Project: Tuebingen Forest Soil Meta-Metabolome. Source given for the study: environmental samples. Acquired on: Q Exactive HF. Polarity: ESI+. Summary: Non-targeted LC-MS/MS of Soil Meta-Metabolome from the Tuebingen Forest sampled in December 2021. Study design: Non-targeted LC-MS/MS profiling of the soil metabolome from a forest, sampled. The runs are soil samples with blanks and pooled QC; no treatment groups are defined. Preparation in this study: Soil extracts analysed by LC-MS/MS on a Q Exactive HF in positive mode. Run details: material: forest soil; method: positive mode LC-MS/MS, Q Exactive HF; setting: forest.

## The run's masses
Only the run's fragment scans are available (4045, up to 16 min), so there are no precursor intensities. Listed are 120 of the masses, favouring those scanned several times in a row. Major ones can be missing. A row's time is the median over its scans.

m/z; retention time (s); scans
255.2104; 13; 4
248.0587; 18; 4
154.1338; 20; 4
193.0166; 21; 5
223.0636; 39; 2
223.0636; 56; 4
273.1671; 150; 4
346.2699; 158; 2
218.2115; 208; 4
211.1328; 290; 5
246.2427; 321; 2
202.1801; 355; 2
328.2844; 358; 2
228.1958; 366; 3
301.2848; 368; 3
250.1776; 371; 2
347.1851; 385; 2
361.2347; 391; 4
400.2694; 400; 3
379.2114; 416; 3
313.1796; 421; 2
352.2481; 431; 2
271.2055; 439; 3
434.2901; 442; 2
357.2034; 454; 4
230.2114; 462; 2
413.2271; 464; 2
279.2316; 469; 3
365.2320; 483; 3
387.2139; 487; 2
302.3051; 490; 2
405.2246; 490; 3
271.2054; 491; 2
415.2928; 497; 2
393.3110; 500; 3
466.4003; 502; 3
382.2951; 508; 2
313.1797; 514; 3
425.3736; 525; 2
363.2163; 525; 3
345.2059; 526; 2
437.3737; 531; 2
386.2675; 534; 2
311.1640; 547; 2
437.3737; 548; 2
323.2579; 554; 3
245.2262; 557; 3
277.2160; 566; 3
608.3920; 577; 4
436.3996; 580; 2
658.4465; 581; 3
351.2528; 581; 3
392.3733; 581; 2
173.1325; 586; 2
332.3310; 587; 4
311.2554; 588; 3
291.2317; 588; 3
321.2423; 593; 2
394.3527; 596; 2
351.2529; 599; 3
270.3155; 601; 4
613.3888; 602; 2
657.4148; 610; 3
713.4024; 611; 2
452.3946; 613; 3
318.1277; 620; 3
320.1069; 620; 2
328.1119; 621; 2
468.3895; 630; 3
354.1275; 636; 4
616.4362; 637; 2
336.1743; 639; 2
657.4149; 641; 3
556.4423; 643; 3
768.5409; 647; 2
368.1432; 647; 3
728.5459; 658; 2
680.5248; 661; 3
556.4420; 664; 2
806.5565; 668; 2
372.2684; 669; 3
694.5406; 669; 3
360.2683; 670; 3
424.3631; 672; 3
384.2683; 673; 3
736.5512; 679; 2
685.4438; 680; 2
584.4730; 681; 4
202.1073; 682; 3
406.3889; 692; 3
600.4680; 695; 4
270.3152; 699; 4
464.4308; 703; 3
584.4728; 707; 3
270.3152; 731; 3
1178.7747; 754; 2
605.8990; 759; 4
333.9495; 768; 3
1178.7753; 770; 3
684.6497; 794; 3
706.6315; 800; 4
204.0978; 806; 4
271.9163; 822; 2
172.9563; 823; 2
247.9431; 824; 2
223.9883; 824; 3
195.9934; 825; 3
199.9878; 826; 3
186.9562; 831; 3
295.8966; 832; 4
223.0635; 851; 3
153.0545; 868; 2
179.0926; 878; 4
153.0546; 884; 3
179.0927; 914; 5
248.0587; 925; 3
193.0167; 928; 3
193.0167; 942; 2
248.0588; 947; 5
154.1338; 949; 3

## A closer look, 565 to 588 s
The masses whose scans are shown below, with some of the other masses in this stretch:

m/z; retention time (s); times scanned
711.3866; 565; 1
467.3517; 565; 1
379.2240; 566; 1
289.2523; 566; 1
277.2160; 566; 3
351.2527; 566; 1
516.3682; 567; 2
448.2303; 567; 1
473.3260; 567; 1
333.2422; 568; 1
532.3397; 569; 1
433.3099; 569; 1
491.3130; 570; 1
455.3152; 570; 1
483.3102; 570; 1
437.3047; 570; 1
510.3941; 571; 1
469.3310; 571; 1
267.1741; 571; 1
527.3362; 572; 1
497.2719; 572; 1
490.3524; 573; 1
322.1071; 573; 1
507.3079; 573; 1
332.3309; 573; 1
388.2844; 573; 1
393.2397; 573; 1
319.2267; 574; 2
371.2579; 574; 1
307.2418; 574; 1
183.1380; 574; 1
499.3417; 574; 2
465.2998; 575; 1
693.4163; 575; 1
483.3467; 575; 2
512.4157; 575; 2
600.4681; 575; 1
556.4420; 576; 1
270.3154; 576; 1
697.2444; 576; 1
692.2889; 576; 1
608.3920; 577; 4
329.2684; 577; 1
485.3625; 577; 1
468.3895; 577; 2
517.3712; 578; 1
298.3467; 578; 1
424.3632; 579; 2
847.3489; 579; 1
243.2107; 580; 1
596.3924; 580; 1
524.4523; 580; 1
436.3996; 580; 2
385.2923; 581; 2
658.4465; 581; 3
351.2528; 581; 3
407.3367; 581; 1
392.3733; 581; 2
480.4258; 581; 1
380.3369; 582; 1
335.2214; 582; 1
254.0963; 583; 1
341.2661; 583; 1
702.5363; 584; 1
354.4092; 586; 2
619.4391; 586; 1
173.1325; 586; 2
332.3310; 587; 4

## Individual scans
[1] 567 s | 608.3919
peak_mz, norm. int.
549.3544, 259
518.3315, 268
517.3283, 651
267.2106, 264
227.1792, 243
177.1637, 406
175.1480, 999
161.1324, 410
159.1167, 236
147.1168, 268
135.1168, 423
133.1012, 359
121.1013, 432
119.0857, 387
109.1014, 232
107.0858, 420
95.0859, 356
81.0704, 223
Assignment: Tentative formulas, best first: C30H59NO9P+, score 0.82; C35H55NNaO6+, score 0.08. If right, neutral C30H58NO9P, [M+H]+. Low-mass fragments fit 161.1324 C12H17+, 135.1168 C10H15+, 119.0857 C9H11+, 107.0858 C8H11+, 95.0859 C7H11+.

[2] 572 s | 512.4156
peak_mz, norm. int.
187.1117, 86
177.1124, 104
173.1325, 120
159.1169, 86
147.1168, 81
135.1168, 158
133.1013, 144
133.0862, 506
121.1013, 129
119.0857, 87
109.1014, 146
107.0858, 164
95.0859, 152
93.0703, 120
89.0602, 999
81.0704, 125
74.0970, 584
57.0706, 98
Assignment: Composition C26H58NO8+; not identified further. Confidence 0.93. Class: Organooxygen compounds. This scan alone may not settle the call.

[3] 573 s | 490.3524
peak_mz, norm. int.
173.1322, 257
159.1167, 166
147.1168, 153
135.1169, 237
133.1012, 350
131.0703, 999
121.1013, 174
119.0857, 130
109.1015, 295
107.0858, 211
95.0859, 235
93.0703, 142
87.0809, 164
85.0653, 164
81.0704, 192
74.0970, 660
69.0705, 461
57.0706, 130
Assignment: Tentative composition C29H48NO5+. Confidence 0.90.

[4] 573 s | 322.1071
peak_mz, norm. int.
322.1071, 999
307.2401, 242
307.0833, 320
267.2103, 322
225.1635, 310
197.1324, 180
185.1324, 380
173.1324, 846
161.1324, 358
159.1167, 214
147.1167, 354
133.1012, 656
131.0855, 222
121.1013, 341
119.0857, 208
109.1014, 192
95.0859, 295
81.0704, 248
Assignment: Low-mass fragments fit 131.0855 C10H11+, 119.0857 C9H11+, 109.1014 C8H13+, 95.0859 C7H11+, 81.0704 C6H9+.

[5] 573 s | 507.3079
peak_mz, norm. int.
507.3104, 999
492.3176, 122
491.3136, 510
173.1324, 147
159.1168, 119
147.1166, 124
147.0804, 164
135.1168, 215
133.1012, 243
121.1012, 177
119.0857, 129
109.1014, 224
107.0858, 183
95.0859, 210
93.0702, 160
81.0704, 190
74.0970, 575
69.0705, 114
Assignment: Composition C30H44NaO5+; not identified further. This ion alone may not settle the call. Confidence 0.97.

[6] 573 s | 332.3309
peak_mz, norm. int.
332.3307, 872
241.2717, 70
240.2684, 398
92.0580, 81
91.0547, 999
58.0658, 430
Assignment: [M]+ of C23H42N: Benzyl-dimethyl-tetradecylammonium, CCCCCCCCCCCCCC[N+](C)(C)Cc1ccccc1, or an isomer much like it. Confidence 0.97. Class: Benzene and substituted derivatives.

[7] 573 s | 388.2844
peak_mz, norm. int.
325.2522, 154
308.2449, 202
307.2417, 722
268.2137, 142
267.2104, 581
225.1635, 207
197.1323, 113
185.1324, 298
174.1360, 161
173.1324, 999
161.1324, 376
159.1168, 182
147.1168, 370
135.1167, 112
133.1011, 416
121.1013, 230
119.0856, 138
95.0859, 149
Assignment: Ion C24H38NO3+, likely [M+NH4]+ of C24H34O3; structure open. Confidence 0.85.

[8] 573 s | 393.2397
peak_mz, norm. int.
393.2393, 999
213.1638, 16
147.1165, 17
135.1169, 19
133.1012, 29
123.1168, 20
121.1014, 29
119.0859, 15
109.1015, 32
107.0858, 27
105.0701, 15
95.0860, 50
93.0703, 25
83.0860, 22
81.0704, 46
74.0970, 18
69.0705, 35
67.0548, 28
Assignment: Appears at about the same time as scan 7, and the two masses fit one molecule, C24H34O3, as [M+NH4]+ there and [M+Na]+ here. That would make the ion C24H34NaO3+.

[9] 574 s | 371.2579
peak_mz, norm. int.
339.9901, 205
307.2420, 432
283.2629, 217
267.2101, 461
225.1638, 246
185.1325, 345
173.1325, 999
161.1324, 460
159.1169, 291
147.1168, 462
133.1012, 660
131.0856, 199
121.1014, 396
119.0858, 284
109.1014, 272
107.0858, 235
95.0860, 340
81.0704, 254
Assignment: Elutes with scan 7, and the two masses fit one molecule, C24H34O3, as [M+NH4]+ there and [M+H]+ here. So this ion is probably C24H35O3+.

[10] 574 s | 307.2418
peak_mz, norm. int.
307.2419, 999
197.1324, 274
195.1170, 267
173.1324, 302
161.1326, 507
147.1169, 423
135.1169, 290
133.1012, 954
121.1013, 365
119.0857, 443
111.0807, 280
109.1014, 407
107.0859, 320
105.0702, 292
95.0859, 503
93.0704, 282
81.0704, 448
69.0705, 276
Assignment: Tentative composition C23H31+. Confidence 0.54.

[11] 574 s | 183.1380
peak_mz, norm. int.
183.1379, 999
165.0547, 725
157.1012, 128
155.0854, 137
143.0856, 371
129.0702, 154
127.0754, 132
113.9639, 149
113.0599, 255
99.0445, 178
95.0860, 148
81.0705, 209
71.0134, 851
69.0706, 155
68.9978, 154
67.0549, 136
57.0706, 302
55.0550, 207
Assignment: Ion C11H19O2+, likely [M+H]+ of C11H18O2; structure open. Confidence 0.76.

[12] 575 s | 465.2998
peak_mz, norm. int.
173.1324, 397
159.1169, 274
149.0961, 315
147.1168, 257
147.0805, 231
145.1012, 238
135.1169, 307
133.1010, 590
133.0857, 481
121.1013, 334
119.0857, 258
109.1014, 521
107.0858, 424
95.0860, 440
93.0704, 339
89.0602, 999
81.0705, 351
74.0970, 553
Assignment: Tentative composition C30H41O4+. Confidence 0.85.

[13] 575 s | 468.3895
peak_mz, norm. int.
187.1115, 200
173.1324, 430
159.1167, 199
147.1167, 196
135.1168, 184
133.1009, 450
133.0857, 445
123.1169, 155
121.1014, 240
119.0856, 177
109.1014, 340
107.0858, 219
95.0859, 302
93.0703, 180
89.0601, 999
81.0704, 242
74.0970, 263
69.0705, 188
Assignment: Tentative composition C24H54NO7+. Confidence 0.88. Class: Organooxygen compounds. This scan alone may not settle the call.

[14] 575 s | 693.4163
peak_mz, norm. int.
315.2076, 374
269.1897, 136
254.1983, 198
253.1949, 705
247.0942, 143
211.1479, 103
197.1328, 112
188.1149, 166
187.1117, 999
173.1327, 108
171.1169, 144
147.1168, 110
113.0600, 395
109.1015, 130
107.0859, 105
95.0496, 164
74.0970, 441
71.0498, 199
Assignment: Low-mass fragments fit 171.1169 C13H15+, 147.1168 C11H15+, 113.0600 C6H9O2+, 109.1015 C8H13+, 95.0496 C6H7O+.

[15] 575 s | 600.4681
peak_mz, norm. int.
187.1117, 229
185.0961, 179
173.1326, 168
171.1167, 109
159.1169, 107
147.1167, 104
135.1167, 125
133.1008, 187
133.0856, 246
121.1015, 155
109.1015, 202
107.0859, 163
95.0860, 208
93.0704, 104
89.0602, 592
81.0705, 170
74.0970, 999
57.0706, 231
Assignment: Tentative composition C30H66NO10+. Confidence 0.83.

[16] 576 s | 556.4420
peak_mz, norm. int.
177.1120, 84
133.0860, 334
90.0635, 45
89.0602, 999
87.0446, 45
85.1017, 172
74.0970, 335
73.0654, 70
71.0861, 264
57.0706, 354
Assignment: Composition C28H62NO9+; not identified further. Confidence 1.00. Class: Organooxygen compounds.

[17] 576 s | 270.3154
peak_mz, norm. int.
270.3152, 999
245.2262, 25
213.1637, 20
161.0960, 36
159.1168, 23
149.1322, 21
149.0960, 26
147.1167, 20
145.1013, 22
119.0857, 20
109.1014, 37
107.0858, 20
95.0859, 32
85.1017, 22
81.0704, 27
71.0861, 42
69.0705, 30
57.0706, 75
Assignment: Tentative composition C18H40N+.

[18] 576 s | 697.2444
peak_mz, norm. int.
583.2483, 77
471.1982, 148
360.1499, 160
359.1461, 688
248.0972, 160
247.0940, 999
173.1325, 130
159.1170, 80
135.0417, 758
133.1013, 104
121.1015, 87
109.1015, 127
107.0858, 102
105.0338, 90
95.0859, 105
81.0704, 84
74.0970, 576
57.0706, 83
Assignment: Low-mass fragments fit 173.1325 C13H17+, 109.1015 C8H13+, 107.0858 C8H11+, 95.0859 C7H11+, 81.0704 C6H9+.

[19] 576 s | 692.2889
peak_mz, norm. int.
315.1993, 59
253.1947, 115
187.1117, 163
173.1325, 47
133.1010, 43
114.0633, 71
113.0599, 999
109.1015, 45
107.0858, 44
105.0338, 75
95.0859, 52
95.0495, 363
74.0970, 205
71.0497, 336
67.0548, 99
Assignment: Low-mass fragments fit 113.0599 C6H9O2+, 95.0859 C7H11+, 95.0495 C6H7O+, 74.0970 C4H12N+.

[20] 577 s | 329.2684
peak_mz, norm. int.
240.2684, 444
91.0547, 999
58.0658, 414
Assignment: Tentatively the lipid MG 16:1 (C19H36O4, [M+H]+). This ion alone may not settle the call. Confidence 0.51.

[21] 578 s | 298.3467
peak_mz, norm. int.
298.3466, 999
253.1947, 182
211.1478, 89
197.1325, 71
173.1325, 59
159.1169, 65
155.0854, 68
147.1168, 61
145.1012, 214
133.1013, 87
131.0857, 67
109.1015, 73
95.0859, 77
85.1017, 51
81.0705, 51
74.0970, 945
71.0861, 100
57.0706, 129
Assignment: Composition C20H44N+; not identified further. Confidence 0.96. Class: Organonitrogen compounds.

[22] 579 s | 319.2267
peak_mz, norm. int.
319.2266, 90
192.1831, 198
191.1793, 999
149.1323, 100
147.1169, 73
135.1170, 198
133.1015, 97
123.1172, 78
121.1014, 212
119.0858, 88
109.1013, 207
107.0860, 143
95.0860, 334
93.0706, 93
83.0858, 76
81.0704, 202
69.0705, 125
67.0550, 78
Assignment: Composition C20H31O3+; not identified further. Confidence 1.00.

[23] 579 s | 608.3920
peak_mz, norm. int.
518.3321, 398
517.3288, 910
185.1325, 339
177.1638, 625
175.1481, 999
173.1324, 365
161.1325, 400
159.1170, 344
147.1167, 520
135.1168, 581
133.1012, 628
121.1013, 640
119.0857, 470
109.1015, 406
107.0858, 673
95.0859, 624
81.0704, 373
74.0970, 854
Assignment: Tentative composition C35H55NNaO6+. This ion alone may not settle the call. Confidence 0.54.

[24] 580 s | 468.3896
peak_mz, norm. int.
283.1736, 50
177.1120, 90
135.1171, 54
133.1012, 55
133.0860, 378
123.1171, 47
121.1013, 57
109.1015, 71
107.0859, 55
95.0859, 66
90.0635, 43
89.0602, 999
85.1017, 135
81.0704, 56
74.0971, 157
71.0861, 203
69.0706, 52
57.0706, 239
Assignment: Ion C24H54NO7+, likely [M+NH4]+ of C24H50O7; structure open. Confidence 0.73. Class: Organooxygen compounds.
Structure candidates for C24H50O7 [M+NH4]+, most likely first: Hexaethylene glycol monododecyl ether, CCCCCCCCCCCCOCCOCCOCCOCCOCCOCCO (52%) | not listed (48%)

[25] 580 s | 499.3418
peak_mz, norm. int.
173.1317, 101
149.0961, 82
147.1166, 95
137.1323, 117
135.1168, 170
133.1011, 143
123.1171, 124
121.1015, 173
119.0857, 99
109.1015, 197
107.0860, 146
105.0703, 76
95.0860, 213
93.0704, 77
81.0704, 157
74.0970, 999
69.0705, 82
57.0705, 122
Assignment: Ion C31H47O5+, likely [M+H]+ of C31H46O5; structure open. Confidence 0.82.

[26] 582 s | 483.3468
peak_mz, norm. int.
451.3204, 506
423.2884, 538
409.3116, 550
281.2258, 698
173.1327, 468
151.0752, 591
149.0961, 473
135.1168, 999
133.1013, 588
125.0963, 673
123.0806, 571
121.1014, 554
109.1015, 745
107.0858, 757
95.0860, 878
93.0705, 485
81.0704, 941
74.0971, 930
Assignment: Composition C31H47O4+; not identified further. Confidence 0.99.

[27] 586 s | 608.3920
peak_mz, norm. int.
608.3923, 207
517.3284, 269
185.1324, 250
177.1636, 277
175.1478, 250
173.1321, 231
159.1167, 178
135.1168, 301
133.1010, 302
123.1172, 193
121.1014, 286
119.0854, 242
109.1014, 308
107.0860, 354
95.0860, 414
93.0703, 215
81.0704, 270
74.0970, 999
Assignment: Tentative formulas, best first: C30H59NO9P+, score 0.71. If right, neutral C30H58NO9P, [M+H]+. Low-mass fragments fit 135.1168 C10H15+, 109.1014 C8H13+, 107.0860 C8H11+, 95.0860 C7H11+, 74.0970 C4H12N+.

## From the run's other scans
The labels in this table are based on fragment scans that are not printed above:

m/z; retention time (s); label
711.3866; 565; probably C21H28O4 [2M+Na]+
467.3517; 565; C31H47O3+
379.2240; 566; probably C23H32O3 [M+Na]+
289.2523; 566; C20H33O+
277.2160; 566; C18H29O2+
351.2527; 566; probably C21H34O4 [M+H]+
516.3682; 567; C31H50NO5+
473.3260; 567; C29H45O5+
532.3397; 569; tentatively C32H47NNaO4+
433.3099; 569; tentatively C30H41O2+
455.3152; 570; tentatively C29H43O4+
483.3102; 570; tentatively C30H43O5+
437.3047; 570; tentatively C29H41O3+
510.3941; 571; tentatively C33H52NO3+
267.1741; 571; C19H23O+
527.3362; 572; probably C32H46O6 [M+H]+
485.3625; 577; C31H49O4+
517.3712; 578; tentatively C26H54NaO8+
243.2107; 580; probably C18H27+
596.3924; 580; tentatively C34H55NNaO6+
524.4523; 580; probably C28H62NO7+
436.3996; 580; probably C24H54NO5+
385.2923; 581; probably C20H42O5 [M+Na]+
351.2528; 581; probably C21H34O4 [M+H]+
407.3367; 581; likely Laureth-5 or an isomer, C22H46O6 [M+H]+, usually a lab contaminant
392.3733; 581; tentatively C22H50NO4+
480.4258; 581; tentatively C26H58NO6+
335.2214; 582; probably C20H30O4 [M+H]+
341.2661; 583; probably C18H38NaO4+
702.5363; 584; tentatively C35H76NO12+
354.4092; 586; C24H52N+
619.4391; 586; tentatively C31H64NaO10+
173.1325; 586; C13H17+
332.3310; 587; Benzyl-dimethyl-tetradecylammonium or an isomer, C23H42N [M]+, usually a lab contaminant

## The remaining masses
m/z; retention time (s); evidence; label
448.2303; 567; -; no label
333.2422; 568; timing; probably [M+H-H2O]+ of the molecule that gives 351.2527 (C21H34O4)
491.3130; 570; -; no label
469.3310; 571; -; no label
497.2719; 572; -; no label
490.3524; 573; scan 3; tentatively C29H48NO5+
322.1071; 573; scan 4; no label
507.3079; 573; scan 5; probably C30H44NaO5+
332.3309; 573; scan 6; Benzyl-dimethyl-tetradecylammonium or an isomer, C23H42N [M]+, usually a lab contaminant
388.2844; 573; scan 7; probably C24H34O3 [M+NH4]+
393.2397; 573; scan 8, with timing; probably [M+Na]+ of the molecule that gives 388.2844 (C24H34O3)
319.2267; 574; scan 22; C20H31O3+
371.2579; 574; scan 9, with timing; probably [M+H]+ of the molecule that gives 388.2844 (C24H34O3)
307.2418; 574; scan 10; tentatively C23H31+
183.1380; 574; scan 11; probably C11H18O2 [M+H]+
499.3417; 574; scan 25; probably C31H46O5 [M+H]+
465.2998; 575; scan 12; tentatively C30H41O4+
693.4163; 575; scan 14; no label
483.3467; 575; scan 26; C31H47O4+
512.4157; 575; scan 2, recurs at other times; probably C26H58NO8+ (perhaps background, or a peak's tail)
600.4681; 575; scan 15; tentatively C30H66NO10+
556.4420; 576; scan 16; C28H62NO9+
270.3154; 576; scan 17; tentatively C18H40N+
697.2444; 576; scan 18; no label
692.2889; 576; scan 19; no label
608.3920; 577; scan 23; tentatively C35H55NNaO6+
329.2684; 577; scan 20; tentatively MG 16:1, C19H36O4 [M+H]+
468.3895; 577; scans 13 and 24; probably C24H50O7 [M+NH4]+
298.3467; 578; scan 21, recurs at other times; C20H44N+ (perhaps background, or a peak's tail)
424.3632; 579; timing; probably [M+NH4]+ of the molecule that gives 407.3367 (likely Laureth-5 or an isomer), usually a lab contaminant
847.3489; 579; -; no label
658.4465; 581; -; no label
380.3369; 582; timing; probably [M+NH4]+ of the molecule that gives 385.2923 (C20H42O5)
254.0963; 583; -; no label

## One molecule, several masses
- At 566 s, 2 masses probably come from one molecule, C21H34O4: 351.2527 [M+H]+ and 333.2422 [M+H-H2O]+.
- At 573 s, 3 masses probably come from one molecule, C24H34O3: 388.2844 [M+NH4]+, 371.2579 [M+H]+ and 393.2397 [M+Na]+.
- At 581 s, 2 masses probably come from one molecule, C20H42O5: 385.2923 [M+Na]+ and 380.3369 [M+NH4]+.
- At 581 s, 2 masses probably come from one molecule, likely Laureth-5 or an isomer (C22H46O6), usually a lab contaminant: 407.3367 [M+H]+ and 424.3632 [M+NH4]+.